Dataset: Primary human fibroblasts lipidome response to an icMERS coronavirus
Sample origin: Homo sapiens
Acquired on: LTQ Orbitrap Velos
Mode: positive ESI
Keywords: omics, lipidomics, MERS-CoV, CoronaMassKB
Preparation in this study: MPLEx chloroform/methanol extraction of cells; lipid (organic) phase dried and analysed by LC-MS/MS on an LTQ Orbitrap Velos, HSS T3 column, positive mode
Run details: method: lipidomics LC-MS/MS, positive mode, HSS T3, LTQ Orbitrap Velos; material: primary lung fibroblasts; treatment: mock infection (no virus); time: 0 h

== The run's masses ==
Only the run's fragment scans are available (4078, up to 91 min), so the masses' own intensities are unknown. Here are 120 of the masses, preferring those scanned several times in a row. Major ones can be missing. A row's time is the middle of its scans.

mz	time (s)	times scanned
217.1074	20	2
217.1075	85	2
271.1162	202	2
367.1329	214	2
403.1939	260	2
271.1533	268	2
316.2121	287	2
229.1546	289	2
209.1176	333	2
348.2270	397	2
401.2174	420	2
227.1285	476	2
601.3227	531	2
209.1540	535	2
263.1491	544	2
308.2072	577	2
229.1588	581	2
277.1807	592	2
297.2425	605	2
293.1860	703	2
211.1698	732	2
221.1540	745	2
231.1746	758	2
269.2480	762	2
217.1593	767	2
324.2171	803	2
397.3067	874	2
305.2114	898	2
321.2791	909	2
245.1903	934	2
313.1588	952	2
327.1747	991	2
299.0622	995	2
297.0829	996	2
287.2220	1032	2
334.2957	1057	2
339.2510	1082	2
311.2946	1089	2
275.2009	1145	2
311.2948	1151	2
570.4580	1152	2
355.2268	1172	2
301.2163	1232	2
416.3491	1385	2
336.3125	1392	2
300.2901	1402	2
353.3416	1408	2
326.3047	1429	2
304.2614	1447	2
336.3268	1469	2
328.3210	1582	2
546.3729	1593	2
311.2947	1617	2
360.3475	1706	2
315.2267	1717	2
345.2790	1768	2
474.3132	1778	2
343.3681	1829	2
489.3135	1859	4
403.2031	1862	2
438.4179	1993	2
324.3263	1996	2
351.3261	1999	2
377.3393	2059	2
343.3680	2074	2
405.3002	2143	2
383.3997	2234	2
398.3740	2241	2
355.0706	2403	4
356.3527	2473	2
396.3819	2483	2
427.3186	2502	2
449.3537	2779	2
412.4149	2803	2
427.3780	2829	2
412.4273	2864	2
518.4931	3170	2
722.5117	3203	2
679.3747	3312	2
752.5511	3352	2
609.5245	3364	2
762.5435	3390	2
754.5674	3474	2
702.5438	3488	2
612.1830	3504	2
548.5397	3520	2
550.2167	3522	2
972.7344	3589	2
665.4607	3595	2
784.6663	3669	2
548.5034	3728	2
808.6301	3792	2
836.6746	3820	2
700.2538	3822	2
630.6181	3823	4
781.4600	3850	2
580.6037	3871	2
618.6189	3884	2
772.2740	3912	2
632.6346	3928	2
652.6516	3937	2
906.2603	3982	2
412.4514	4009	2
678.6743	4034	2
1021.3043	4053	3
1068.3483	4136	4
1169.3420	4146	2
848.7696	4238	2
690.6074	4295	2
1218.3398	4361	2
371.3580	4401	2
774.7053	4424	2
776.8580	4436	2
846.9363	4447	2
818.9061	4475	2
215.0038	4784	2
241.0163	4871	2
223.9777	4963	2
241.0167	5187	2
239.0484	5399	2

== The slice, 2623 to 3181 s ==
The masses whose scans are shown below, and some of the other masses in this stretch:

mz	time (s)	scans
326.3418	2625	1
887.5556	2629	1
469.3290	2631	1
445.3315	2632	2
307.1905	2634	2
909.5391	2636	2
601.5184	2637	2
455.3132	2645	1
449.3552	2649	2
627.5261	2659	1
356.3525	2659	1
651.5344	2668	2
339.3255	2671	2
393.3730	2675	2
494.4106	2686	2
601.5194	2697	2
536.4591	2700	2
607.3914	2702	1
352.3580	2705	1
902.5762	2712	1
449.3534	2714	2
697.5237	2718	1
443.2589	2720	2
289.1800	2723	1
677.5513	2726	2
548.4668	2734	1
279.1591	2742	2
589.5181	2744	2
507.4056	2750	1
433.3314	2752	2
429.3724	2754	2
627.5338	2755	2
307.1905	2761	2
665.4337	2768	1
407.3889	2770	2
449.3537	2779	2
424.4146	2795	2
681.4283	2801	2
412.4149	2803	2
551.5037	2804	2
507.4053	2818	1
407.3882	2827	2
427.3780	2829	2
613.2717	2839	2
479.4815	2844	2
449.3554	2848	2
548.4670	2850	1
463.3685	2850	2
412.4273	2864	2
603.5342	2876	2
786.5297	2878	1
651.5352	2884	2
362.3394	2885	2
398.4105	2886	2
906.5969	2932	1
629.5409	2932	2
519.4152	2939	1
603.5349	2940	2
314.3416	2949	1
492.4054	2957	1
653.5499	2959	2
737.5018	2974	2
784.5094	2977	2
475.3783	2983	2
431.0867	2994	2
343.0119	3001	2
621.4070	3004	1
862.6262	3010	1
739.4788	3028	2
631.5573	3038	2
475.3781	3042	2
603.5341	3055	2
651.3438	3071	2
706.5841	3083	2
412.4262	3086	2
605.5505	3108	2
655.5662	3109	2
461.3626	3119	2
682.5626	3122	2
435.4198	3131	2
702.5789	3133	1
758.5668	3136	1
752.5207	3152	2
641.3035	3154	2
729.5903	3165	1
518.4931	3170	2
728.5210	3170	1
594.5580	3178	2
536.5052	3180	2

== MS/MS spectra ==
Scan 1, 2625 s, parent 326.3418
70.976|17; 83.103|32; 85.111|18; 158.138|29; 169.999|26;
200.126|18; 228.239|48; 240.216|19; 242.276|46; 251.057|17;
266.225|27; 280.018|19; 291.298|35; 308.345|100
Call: Tentative composition C21H44NO+. A better scan would help confirm this. Much of the strong signal is not assigned to this ion.

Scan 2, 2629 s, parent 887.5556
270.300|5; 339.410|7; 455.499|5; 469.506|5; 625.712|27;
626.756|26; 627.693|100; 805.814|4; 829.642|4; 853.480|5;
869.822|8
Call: Tentative composition C47H82O13P+. What was isolated is the M+2 isotope of that ion.

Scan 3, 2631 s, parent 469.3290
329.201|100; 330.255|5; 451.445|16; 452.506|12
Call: Tentative composition C28H46NaO4+. This ion alone may not settle the call.

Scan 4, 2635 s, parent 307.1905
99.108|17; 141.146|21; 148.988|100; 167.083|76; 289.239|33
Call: Ion formula C18H27O4+; adduct and structure open. A better scan would help confirm this. Much of the strong signal is not assigned to this ion.

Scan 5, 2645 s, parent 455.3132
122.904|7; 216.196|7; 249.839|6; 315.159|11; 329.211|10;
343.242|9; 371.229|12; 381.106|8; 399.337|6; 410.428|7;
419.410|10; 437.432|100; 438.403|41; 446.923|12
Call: Tentative composition C27H44NaO4+. A better scan would help confirm this. Much of the strong signal is not assigned to this ion.

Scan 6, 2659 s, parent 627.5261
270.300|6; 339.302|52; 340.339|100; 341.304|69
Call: Tentative composition C41H69O4+. What was isolated is the M+2 isotope of that ion.

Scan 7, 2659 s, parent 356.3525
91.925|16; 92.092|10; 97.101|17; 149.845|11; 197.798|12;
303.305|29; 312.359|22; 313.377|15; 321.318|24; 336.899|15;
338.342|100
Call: Ion formula C22H46NO2+; adduct and structure open.

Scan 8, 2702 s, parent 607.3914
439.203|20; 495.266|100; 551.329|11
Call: Ion C38H56O4P+, likely [M+H]+ of C38H55O4P; structure open. Likely class: Organic phosphoric acids and derivatives.
Ranked candidates for C38H55O4P [M+H]+: CC(C)(C)c1ccc(OP(=O)(Oc2ccc(C(C)(C)C)cc2C(C)(C)C)Oc2ccc(C(C)(C)C)cc2C(C)(C)C)cc1 (in silico), p=16%; (2-tert-butylphenyl) bis(2,4-ditert-butylphenyl) phosphate, CC(C)(C)c1ccc(OP(=O)(Oc2ccccc2C(C)(C)C)Oc2ccc(C(C)(C)C)cc2C(C)(C)C)c(C(C)(C)C)c1, p=4%; none of these, p=80%

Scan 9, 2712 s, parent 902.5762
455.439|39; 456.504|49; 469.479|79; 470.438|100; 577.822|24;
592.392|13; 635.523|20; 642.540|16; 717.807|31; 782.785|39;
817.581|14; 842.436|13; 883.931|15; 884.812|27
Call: Tentative composition C47H85NO13P+. This ion alone may not settle the call.

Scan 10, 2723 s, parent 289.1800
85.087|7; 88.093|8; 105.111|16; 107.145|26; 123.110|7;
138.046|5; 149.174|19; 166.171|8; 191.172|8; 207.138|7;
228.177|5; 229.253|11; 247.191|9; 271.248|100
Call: Tentative composition C18H25O3+. This ion alone may not settle the call. Much of the strong signal is not assigned to this ion.

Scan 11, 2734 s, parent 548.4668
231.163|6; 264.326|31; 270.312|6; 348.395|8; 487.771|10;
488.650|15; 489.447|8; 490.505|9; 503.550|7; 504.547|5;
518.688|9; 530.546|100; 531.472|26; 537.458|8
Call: Ion formula C34H62NO4+; adduct and structure open. A better scan would help confirm this. Much of the strong signal is not assigned to this ion.

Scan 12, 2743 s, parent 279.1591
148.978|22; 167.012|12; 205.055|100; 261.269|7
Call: Ion formula C16H23O4+; adduct and structure open. A better scan would help confirm this. Much of the strong signal is not assigned to this ion.

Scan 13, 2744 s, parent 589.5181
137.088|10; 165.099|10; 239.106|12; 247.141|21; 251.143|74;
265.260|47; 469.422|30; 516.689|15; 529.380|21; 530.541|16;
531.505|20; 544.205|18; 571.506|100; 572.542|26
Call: Tentative composition C38H69O4+.

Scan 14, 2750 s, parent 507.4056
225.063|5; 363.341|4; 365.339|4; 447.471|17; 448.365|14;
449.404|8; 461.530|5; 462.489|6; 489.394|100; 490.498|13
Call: Tentative composition C31H55O5+.

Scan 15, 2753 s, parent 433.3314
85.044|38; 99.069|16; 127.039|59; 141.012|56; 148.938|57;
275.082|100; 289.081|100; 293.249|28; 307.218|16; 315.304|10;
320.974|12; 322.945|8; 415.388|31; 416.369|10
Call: Ion formula C27H45O4+; adduct and structure open. A better scan would help confirm this. Much of the strong signal is not assigned to this ion.

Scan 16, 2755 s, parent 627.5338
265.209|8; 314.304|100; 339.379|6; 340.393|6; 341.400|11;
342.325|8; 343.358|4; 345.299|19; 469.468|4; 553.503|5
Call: Tentative composition C41H71O4+. A better scan would help confirm this. Much of the strong signal is not assigned to this ion.

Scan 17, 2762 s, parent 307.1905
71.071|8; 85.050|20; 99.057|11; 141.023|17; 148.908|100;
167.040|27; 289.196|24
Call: Ion formula C18H27O4+; adduct and structure open. A better scan would help confirm this. Much of the strong signal is not assigned to this ion.

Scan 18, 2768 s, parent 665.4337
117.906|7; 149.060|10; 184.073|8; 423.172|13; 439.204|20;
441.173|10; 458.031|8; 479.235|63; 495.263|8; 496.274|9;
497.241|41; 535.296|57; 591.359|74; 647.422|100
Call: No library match. Tentative formulas, best first: C43H57N2O4+, score 0.44. Losses from the precursor: H2O to 647.422.

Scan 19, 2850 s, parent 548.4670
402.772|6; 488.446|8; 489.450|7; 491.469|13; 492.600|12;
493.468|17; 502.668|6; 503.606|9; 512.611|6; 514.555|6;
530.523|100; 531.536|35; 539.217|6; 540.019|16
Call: Tentative composition C34H62NO4+. A better scan would help confirm this. Much of the strong signal is not assigned to this ion.

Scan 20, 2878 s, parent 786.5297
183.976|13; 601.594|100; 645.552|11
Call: Tentative composition C42H77NO10P+.

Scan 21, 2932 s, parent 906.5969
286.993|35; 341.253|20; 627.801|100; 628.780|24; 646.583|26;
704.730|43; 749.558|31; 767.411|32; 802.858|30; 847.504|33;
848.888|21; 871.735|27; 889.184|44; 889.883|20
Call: Tentative composition C47H87NO13P+. What was isolated is the M+2 isotope of that ion.

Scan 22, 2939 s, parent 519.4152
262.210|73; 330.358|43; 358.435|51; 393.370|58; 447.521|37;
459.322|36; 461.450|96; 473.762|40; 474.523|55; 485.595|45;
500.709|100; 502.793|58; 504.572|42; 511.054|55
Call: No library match. Formula: undetermined.

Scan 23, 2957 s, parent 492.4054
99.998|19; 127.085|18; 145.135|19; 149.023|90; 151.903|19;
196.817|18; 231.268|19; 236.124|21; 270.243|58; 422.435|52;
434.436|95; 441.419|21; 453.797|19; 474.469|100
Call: Tentative composition C30H54NO4+. This ion alone may not settle the call.

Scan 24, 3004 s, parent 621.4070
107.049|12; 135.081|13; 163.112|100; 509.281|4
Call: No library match. Tentative formulas, best first: C39H58O4P+, score 0.29. Low-mass fragments fit 163.112 C11H15O+, 135.081 C9H11O+.

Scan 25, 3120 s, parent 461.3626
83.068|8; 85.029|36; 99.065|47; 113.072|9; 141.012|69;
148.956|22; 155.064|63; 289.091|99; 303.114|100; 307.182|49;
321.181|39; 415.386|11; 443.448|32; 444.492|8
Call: Ion formula C29H49O4+; adduct and structure open. A better scan would help confirm this. Much of the strong signal is not assigned to this ion.

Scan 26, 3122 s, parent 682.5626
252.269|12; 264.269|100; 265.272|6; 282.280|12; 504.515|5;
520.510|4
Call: A weak lead: HexCer 34:1;O2, C40H77NO8, [M+H-H2O]+.

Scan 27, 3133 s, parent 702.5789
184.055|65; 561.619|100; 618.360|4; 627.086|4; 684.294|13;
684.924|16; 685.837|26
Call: Ion formula C40H78NO8+; adduct and structure open. What was isolated is the M+2 isotope of that ion.

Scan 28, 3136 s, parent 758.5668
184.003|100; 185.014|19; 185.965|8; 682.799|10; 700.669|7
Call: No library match. Tentative formulas, best first: C40H82NNaO8P+, score 0.16; C42H81NO8P+, score 0.14.

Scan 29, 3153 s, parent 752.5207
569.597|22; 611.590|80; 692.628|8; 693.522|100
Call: Tentative composition C42H75NO8P+. A better scan would help confirm this. Much of the strong signal is not assigned to this ion.

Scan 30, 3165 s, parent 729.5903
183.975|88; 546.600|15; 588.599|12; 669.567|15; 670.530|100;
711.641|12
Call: Ion C41H82N2O6P+, likely [M+H]+ of C41H81N2O6P; structure open. A better scan would help confirm this.

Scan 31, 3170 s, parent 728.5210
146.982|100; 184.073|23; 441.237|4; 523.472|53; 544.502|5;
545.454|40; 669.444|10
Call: Ion C38H76NNaO8P+, likely [M+Na]+ of C38H76NO8P; structure open. Likely class: Glycerophospholipids.

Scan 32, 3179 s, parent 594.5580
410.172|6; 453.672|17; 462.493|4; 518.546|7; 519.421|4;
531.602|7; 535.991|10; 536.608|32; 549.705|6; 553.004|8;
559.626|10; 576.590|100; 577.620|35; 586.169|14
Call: Reads as inorganic or metal-containing ion.

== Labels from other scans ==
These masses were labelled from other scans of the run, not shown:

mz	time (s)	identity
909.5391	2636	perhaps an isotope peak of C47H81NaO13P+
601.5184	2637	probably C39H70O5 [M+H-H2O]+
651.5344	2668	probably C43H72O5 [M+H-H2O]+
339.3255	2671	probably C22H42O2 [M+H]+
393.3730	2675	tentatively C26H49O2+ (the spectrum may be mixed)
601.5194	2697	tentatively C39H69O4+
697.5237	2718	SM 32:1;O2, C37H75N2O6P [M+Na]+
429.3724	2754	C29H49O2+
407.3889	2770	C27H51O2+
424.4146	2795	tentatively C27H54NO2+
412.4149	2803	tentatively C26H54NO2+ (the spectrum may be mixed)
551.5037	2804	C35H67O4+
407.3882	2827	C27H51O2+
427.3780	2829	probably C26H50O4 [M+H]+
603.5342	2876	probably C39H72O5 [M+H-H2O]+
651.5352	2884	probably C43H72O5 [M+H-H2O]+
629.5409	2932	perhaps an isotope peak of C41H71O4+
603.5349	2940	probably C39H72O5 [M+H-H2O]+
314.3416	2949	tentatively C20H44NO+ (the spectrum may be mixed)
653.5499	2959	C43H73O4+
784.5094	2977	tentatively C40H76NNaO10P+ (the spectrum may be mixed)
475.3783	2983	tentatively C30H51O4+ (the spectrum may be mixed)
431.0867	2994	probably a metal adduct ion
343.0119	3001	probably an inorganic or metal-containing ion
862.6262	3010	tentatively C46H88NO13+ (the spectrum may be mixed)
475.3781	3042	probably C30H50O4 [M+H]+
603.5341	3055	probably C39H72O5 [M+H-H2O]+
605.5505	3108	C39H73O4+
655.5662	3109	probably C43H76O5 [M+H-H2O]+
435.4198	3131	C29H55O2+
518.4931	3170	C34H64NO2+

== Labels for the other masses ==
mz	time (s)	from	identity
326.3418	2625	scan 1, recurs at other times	tentatively C21H44NO+ (the spectrum may be mixed) (perhaps background, or a peak's tail)
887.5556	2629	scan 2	perhaps an isotope peak of C47H82O13P+
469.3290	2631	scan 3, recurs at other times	tentatively C28H46NaO4+ (perhaps background, or a peak's tail)
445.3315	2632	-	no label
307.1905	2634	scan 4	probably C18H27O4+ (the spectrum may be mixed)
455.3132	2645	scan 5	tentatively C27H44NaO4+ (the spectrum may be mixed)
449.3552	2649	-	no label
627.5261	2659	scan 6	perhaps an isotope peak of C41H69O4+
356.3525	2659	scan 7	C22H46NO2+
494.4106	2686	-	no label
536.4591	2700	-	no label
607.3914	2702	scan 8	probably C38H55O4P [M+H]+
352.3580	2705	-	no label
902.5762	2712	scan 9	tentatively C47H85NO13P+
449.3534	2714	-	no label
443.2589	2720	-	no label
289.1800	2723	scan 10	tentatively C18H25O3+ (the spectrum may be mixed)
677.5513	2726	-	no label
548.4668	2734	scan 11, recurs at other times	probably C34H62NO4+ (the spectrum may be mixed) (perhaps background, or a peak's tail)
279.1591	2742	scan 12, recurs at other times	probably C16H23O4+ (the spectrum may be mixed) (perhaps background, or a peak's tail)
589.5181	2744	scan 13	tentatively C38H69O4+
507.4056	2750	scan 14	tentatively C31H55O5+
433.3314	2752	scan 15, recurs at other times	probably C27H45O4+ (the spectrum may be mixed) (perhaps background, or a peak's tail)
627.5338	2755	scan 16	tentatively C41H71O4+ (the spectrum may be mixed)
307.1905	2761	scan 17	probably C18H27O4+ (the spectrum may be mixed)
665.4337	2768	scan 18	no label
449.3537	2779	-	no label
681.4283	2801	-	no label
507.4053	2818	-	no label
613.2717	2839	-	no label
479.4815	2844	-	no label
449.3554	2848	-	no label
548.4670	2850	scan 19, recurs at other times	tentatively C34H62NO4+ (the spectrum may be mixed) (perhaps background, or a peak's tail)
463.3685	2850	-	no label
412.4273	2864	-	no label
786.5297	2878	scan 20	tentatively C42H77NO10P+
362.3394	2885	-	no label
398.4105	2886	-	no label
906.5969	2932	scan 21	perhaps an isotope peak of C47H87NO13P+
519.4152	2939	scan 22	no label
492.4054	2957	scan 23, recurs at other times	tentatively C30H54NO4+ (perhaps background, or a peak's tail)
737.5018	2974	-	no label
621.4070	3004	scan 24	no label
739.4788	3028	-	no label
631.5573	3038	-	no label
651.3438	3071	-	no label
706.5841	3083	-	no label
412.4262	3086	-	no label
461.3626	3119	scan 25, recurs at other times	probably C29H49O4+ (the spectrum may be mixed) (perhaps background, or a peak's tail)
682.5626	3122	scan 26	tentatively HexCer 34:1;O2, C40H77NO8 [M+H-H2O]+
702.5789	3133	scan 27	perhaps an isotope peak of C40H78NO8+
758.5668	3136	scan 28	no label
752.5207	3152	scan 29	tentatively C42H75NO8P+ (the spectrum may be mixed)
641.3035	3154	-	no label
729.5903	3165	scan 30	probably C41H81N2O6P [M+H]+
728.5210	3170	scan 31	probably C38H76NO8P [M+Na]+
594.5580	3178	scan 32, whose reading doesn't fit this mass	no label
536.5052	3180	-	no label